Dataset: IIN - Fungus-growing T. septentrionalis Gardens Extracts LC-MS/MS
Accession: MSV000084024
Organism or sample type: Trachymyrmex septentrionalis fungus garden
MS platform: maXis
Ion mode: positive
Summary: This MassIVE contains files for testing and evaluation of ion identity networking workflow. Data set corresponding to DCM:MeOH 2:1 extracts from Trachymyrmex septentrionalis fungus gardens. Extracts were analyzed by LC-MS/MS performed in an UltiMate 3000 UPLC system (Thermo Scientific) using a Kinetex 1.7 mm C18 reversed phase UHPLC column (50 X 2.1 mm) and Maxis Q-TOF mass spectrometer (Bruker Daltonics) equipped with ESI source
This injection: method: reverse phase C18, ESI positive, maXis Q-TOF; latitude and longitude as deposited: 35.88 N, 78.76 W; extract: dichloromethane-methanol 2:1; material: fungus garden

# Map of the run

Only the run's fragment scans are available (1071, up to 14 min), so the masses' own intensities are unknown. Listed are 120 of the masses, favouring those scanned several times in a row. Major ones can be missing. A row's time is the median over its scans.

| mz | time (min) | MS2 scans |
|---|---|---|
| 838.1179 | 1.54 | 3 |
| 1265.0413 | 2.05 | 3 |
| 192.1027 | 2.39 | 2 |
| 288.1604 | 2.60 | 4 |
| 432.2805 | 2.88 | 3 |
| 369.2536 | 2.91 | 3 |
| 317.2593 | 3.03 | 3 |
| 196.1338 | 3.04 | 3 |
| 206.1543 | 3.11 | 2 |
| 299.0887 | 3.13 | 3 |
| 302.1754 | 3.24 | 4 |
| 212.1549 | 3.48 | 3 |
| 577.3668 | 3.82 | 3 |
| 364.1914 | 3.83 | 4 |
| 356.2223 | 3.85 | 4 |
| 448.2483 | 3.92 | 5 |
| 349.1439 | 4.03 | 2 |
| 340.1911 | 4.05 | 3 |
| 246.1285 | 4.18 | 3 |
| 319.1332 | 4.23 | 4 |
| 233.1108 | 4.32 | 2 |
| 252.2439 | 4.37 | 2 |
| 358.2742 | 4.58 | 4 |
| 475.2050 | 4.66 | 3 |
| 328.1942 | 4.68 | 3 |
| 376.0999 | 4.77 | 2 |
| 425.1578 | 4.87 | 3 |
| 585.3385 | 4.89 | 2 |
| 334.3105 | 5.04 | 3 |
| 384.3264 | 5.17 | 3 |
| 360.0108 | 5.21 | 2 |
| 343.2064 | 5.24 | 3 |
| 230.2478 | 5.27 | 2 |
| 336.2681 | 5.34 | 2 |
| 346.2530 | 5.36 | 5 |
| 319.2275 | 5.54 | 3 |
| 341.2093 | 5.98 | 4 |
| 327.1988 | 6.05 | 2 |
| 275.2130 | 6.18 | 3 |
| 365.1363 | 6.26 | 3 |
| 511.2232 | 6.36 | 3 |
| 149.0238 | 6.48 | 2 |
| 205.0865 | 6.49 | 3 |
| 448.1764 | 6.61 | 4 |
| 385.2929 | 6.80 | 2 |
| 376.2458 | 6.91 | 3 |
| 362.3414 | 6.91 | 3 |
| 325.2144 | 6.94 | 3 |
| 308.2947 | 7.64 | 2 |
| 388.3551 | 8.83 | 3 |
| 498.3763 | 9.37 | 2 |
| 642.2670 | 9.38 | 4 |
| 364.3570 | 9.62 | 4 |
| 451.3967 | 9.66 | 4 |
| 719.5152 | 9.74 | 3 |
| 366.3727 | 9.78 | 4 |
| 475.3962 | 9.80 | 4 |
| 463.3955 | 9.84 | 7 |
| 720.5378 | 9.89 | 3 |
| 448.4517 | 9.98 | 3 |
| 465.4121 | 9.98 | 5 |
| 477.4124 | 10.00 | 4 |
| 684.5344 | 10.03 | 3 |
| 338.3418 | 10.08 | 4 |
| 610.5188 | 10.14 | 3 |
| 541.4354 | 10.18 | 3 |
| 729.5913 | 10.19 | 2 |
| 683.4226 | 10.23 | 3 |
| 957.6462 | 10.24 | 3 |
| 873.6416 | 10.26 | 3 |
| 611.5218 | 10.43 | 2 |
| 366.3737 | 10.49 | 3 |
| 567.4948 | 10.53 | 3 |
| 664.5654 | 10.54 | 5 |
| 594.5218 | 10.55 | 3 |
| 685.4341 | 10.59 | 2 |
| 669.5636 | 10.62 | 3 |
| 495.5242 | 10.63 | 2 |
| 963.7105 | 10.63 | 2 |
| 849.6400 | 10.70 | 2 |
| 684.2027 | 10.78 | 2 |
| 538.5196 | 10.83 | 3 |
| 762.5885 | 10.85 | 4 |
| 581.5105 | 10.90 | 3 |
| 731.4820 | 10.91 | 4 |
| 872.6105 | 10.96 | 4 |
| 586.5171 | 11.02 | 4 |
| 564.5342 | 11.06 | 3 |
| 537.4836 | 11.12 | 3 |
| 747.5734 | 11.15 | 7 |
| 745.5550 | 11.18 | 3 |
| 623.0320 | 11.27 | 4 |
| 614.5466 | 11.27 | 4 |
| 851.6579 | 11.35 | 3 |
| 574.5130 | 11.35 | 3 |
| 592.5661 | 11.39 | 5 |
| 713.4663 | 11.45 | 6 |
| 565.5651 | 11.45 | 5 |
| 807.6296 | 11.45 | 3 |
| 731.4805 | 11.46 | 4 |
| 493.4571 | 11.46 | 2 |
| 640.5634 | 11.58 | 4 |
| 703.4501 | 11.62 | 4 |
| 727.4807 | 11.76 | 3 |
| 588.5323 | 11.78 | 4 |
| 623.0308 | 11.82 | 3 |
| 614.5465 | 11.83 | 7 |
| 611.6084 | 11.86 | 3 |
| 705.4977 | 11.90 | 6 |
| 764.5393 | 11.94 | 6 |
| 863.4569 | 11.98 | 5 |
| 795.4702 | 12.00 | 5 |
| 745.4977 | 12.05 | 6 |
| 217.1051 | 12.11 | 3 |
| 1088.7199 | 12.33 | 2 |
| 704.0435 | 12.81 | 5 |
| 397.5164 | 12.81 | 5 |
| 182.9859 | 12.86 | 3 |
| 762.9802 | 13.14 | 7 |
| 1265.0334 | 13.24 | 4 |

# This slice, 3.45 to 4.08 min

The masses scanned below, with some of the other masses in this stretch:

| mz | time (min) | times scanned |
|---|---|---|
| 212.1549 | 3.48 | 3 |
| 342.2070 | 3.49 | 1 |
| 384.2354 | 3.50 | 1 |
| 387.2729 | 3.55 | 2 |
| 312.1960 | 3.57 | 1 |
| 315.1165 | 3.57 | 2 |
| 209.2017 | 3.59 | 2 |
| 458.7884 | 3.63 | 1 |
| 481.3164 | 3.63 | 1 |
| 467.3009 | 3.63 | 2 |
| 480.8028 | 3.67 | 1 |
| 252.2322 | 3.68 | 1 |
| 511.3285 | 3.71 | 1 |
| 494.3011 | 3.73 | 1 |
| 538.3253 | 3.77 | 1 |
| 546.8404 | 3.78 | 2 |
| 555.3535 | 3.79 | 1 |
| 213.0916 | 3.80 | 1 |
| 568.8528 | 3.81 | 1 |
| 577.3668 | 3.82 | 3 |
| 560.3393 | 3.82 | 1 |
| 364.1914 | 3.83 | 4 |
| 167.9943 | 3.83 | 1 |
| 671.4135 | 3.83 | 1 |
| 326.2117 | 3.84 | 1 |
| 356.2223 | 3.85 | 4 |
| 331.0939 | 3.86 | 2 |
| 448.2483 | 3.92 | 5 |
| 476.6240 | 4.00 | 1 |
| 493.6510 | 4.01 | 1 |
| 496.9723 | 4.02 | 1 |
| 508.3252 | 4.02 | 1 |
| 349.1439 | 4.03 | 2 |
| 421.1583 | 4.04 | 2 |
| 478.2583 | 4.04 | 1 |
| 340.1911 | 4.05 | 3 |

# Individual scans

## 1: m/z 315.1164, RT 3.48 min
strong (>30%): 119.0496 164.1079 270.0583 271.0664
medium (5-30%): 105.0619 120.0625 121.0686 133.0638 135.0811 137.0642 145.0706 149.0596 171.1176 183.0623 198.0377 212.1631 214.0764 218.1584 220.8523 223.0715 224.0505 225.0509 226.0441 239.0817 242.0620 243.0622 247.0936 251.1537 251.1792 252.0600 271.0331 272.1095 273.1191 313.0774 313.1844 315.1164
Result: Precursor loses C2H7N to 270.0583. By mass alone: 171.1176 C13H15+, 164.1079 C10H14NO+, 135.0811 C9H11O+. Formula candidates: C17H19N2O2S+, score 0.45. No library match.

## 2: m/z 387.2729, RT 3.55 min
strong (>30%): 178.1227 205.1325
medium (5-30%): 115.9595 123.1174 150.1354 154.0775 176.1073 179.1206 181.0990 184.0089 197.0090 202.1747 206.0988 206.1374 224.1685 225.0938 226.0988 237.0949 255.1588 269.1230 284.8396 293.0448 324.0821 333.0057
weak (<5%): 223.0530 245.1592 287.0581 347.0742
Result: Ion formula C20H36N4NaO2+; adduct and structure open. This scan alone may not settle the call.
Peak assignments: 255.1588: C13H20N4Na+ | 178.1227: C11H16NO+ | 176.1073: C11H14NO+ | 123.1174: C9H15+

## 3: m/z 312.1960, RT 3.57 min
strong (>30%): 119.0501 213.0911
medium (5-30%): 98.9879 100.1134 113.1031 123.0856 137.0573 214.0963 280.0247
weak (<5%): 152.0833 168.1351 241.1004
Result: Ion formula C20H26NO2+; adduct and structure open.
Peak assignments: 213.0911: C14H13O2+ | 119.0501: C8H7O+

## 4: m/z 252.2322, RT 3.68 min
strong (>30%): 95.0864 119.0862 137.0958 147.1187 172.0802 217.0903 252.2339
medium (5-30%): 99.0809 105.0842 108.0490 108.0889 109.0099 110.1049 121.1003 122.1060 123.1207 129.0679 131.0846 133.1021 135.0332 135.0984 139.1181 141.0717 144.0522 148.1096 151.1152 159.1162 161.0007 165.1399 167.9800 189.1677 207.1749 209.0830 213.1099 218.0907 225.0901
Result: Precursor loses C2H7N to 207.1749. By mass alone: 95.0864 C7H11+. No confident formula. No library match.

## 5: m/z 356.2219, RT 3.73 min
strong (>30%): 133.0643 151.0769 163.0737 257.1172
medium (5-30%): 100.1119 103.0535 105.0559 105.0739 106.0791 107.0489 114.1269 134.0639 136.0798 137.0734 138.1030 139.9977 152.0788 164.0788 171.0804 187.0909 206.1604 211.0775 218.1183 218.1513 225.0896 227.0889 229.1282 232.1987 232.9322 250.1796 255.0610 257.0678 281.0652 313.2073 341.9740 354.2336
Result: Best ion formula, uncertain: C22H30NO3+.
Peak assignments: 257.1172: C16H17O3+ | 250.1796: C15H24NO2+ | 225.0896: C15H13O2+ | 218.1183: C13H16NO2+ | 171.0804: C12H11O+ | 133.0643: C9H9O+ | 114.1269: C7H16N+ | 107.0489: C7H7O+ | 105.0559: C4H9O3+ | 103.0535: C8H7+ | 100.1119: C6H14N+

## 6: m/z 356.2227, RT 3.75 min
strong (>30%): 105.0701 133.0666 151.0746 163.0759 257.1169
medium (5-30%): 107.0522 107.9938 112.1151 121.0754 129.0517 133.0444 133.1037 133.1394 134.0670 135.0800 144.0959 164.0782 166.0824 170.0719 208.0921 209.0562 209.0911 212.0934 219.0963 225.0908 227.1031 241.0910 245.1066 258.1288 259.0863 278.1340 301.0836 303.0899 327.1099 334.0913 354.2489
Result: Best ion formula, uncertain: C22H30NO3+. Much of the strong signal is not assigned to this ion.

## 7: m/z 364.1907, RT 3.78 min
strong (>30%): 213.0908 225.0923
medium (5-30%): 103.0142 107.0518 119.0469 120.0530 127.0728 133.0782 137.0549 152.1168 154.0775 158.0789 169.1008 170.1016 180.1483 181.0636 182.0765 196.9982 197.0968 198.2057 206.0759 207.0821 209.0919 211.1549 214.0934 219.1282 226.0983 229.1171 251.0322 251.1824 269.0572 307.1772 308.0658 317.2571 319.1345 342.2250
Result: Best ion formula, uncertain: C23H26NO3+.
Peak assignments: 319.1345: C21H19O3+ | 225.0923: C15H13O2+ | 213.0908: C14H13O2+ | 207.0821: C15H11O+ | 197.0968: C14H13O+ | 181.0636: C13H9O+ | 169.1008: C13H13+

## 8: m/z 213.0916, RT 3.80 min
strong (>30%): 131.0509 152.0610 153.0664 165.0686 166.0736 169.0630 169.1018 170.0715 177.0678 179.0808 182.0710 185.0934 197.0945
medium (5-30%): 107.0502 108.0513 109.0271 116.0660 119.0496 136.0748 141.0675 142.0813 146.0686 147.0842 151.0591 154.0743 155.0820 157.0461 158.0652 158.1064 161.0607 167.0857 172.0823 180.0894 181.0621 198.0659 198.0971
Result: Ion formula C14H13O2+; adduct and structure open. Much of the strong signal is not assigned to this ion.

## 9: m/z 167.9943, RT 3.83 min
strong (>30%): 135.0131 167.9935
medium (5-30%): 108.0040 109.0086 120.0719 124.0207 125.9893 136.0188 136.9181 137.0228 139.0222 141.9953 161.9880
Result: Likely 2-Mercaptobenzothiazole, Sc1nc2ccccc2s1 (C7H5NS2, [M+H]+). Class: Benzothiazoles. This scan alone may not settle the call.
Peak assignments: 167.9935: C7H6NS2+ precursor | 124.0207: C6H6NS+
Structure candidates for C7H5NS2 [M+H]+, most likely first: 0.86 2-Mercaptobenzothiazole, Sc1nc2ccccc2s1 | 0.14 something else

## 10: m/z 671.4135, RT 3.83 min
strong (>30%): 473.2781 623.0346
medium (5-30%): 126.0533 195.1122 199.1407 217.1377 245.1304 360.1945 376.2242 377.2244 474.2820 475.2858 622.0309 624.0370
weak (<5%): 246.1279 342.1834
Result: Tentatively CC(C)CC(NC(=O)C(Cc1ccccc1)NC(=O)C1CCCN1C(=O)C1CCCN1C(=O)C(NC(=O)C(N)C(C)C)C(C)C)C(=O)O or a related isomer (C35H54N6O7, [M+H]+). Class: Polypeptides.
Peak assignments: 473.2781: C25H37N4O5+ | 377.2244: C24H29N2O2+ | 246.1279: C18H16N+ | 245.1304: C19H17+ | 195.1122: C10H15N2O2+

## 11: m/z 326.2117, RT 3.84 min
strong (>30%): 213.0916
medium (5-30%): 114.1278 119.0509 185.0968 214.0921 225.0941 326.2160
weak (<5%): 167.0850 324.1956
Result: Ion formula C21H28NO2+; adduct and structure open.
Peak assignments: 213.0916: C14H13O2+ | 185.0968: C13H13O+ | 167.0850: C13H11+ | 114.1278: C7H16N+

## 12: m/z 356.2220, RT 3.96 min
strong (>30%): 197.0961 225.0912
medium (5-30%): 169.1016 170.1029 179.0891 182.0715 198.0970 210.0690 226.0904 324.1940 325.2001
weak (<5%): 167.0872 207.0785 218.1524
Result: Ion formula C22H30NO3+; adduct and structure open.
Peak assignments: 324.1940: C21H26NO2+ | 225.0912: C15H13O2+ | 218.1524: C14H20NO+ | 197.0961: C14H13O+ | 169.1016: C13H13+

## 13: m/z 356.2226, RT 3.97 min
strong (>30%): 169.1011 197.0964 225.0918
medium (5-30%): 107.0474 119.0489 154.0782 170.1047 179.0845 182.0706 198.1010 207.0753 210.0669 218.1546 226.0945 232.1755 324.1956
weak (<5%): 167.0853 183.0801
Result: Ion formula C22H30NO3+; adduct and structure open.
Peak assignments: 324.1956: C21H26NO2+ | 225.0918: C15H13O2+ | 218.1546: C14H20NO+ | 197.0964: C14H13O+ | 183.0801: C13H11O+ | 179.0845: C14H11+ | 169.1011: C13H13+ | 167.0853: C13H11+ | 119.0489: C8H7O+

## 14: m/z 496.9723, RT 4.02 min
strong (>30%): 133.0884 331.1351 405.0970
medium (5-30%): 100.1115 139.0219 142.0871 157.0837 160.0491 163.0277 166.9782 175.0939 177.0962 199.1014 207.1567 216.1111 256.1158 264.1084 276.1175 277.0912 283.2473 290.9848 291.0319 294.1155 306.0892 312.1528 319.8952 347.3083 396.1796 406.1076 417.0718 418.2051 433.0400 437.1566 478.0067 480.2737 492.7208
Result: By mass alone: 142.0871 C7H12NO2+, 100.1115 C6H14N+. No confident formula. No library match.

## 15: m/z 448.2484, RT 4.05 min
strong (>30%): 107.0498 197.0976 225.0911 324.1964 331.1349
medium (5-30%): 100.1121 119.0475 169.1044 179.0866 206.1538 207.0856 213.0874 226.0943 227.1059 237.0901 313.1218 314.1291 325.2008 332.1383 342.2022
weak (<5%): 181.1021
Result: Best ion formula, uncertain: C28H34NO4+.
Peak assignments: 324.1964: C21H26NO2+ | 237.0901: C16H13O2+ | 227.1059: C15H15O2+ | 225.0911: C15H13O2+ | 206.1538: C13H20NO+ | 197.0976: C14H13O+ | 181.1021: C14H13+ | 179.0866: C14H11+ | 107.0498: C7H7O+ | 100.1121: C6H14N+

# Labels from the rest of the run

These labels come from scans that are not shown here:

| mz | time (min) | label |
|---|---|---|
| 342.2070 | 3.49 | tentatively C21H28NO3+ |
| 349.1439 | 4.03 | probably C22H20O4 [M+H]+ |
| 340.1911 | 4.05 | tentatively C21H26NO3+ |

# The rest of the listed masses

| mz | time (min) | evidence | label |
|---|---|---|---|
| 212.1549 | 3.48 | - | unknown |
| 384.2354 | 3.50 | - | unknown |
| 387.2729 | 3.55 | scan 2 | probably C20H36N4NaO2+ |
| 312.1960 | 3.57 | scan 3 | C20H26NO2+ |
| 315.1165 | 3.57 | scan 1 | unknown |
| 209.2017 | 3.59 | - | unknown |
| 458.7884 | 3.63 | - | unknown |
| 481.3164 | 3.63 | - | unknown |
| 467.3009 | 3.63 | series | probably a PEG-type polymer or detergent, one of a series with steps of C2H4O |
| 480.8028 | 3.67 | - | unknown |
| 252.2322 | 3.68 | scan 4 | unknown |
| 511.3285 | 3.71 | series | probably a PEG-type polymer or detergent, one of a series with steps of C2H4O |
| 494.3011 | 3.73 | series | probably a PEG-type polymer or detergent, one of a series with steps of C2H4O |
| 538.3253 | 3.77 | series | probably a PEG-type polymer or detergent, one of a series with steps of C2H4O |
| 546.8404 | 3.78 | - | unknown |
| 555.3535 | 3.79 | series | probably a PEG-type polymer or detergent, one of a series with steps of C2H4O |
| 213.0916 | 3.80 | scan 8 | probably C14H13O2+ (the spectrum may be mixed) |
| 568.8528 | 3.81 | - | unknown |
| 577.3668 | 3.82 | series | probably a PEG-type polymer or detergent, one of a series with steps of C2H4O |
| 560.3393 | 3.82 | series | probably a PEG-type polymer or detergent, one of a series with steps of C2H4O |
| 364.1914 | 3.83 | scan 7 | tentatively C23H26NO3+ |
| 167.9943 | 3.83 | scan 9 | likely 2-Mercaptobenzothiazole, C7H5NS2 [M+H]+, usually a lab contaminant |
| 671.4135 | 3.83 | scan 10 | tentatively CC(C)CC(NC(=O)C(Cc1ccccc1)NC(=O)C1CCCN1C(=O)C1CCCN1C(=O)C(NC(=O)C(N)C(C)C)C(C)C)C(=O)O or an isomer, C35H54N6O7 [M+H]+ |
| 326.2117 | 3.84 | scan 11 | C21H28NO2+ |
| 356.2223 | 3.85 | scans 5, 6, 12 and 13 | tentatively C22H30NO3+ |
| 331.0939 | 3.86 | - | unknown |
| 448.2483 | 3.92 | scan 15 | tentatively C28H34NO4+ |
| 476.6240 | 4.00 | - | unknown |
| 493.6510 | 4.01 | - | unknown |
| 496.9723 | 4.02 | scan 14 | unknown |
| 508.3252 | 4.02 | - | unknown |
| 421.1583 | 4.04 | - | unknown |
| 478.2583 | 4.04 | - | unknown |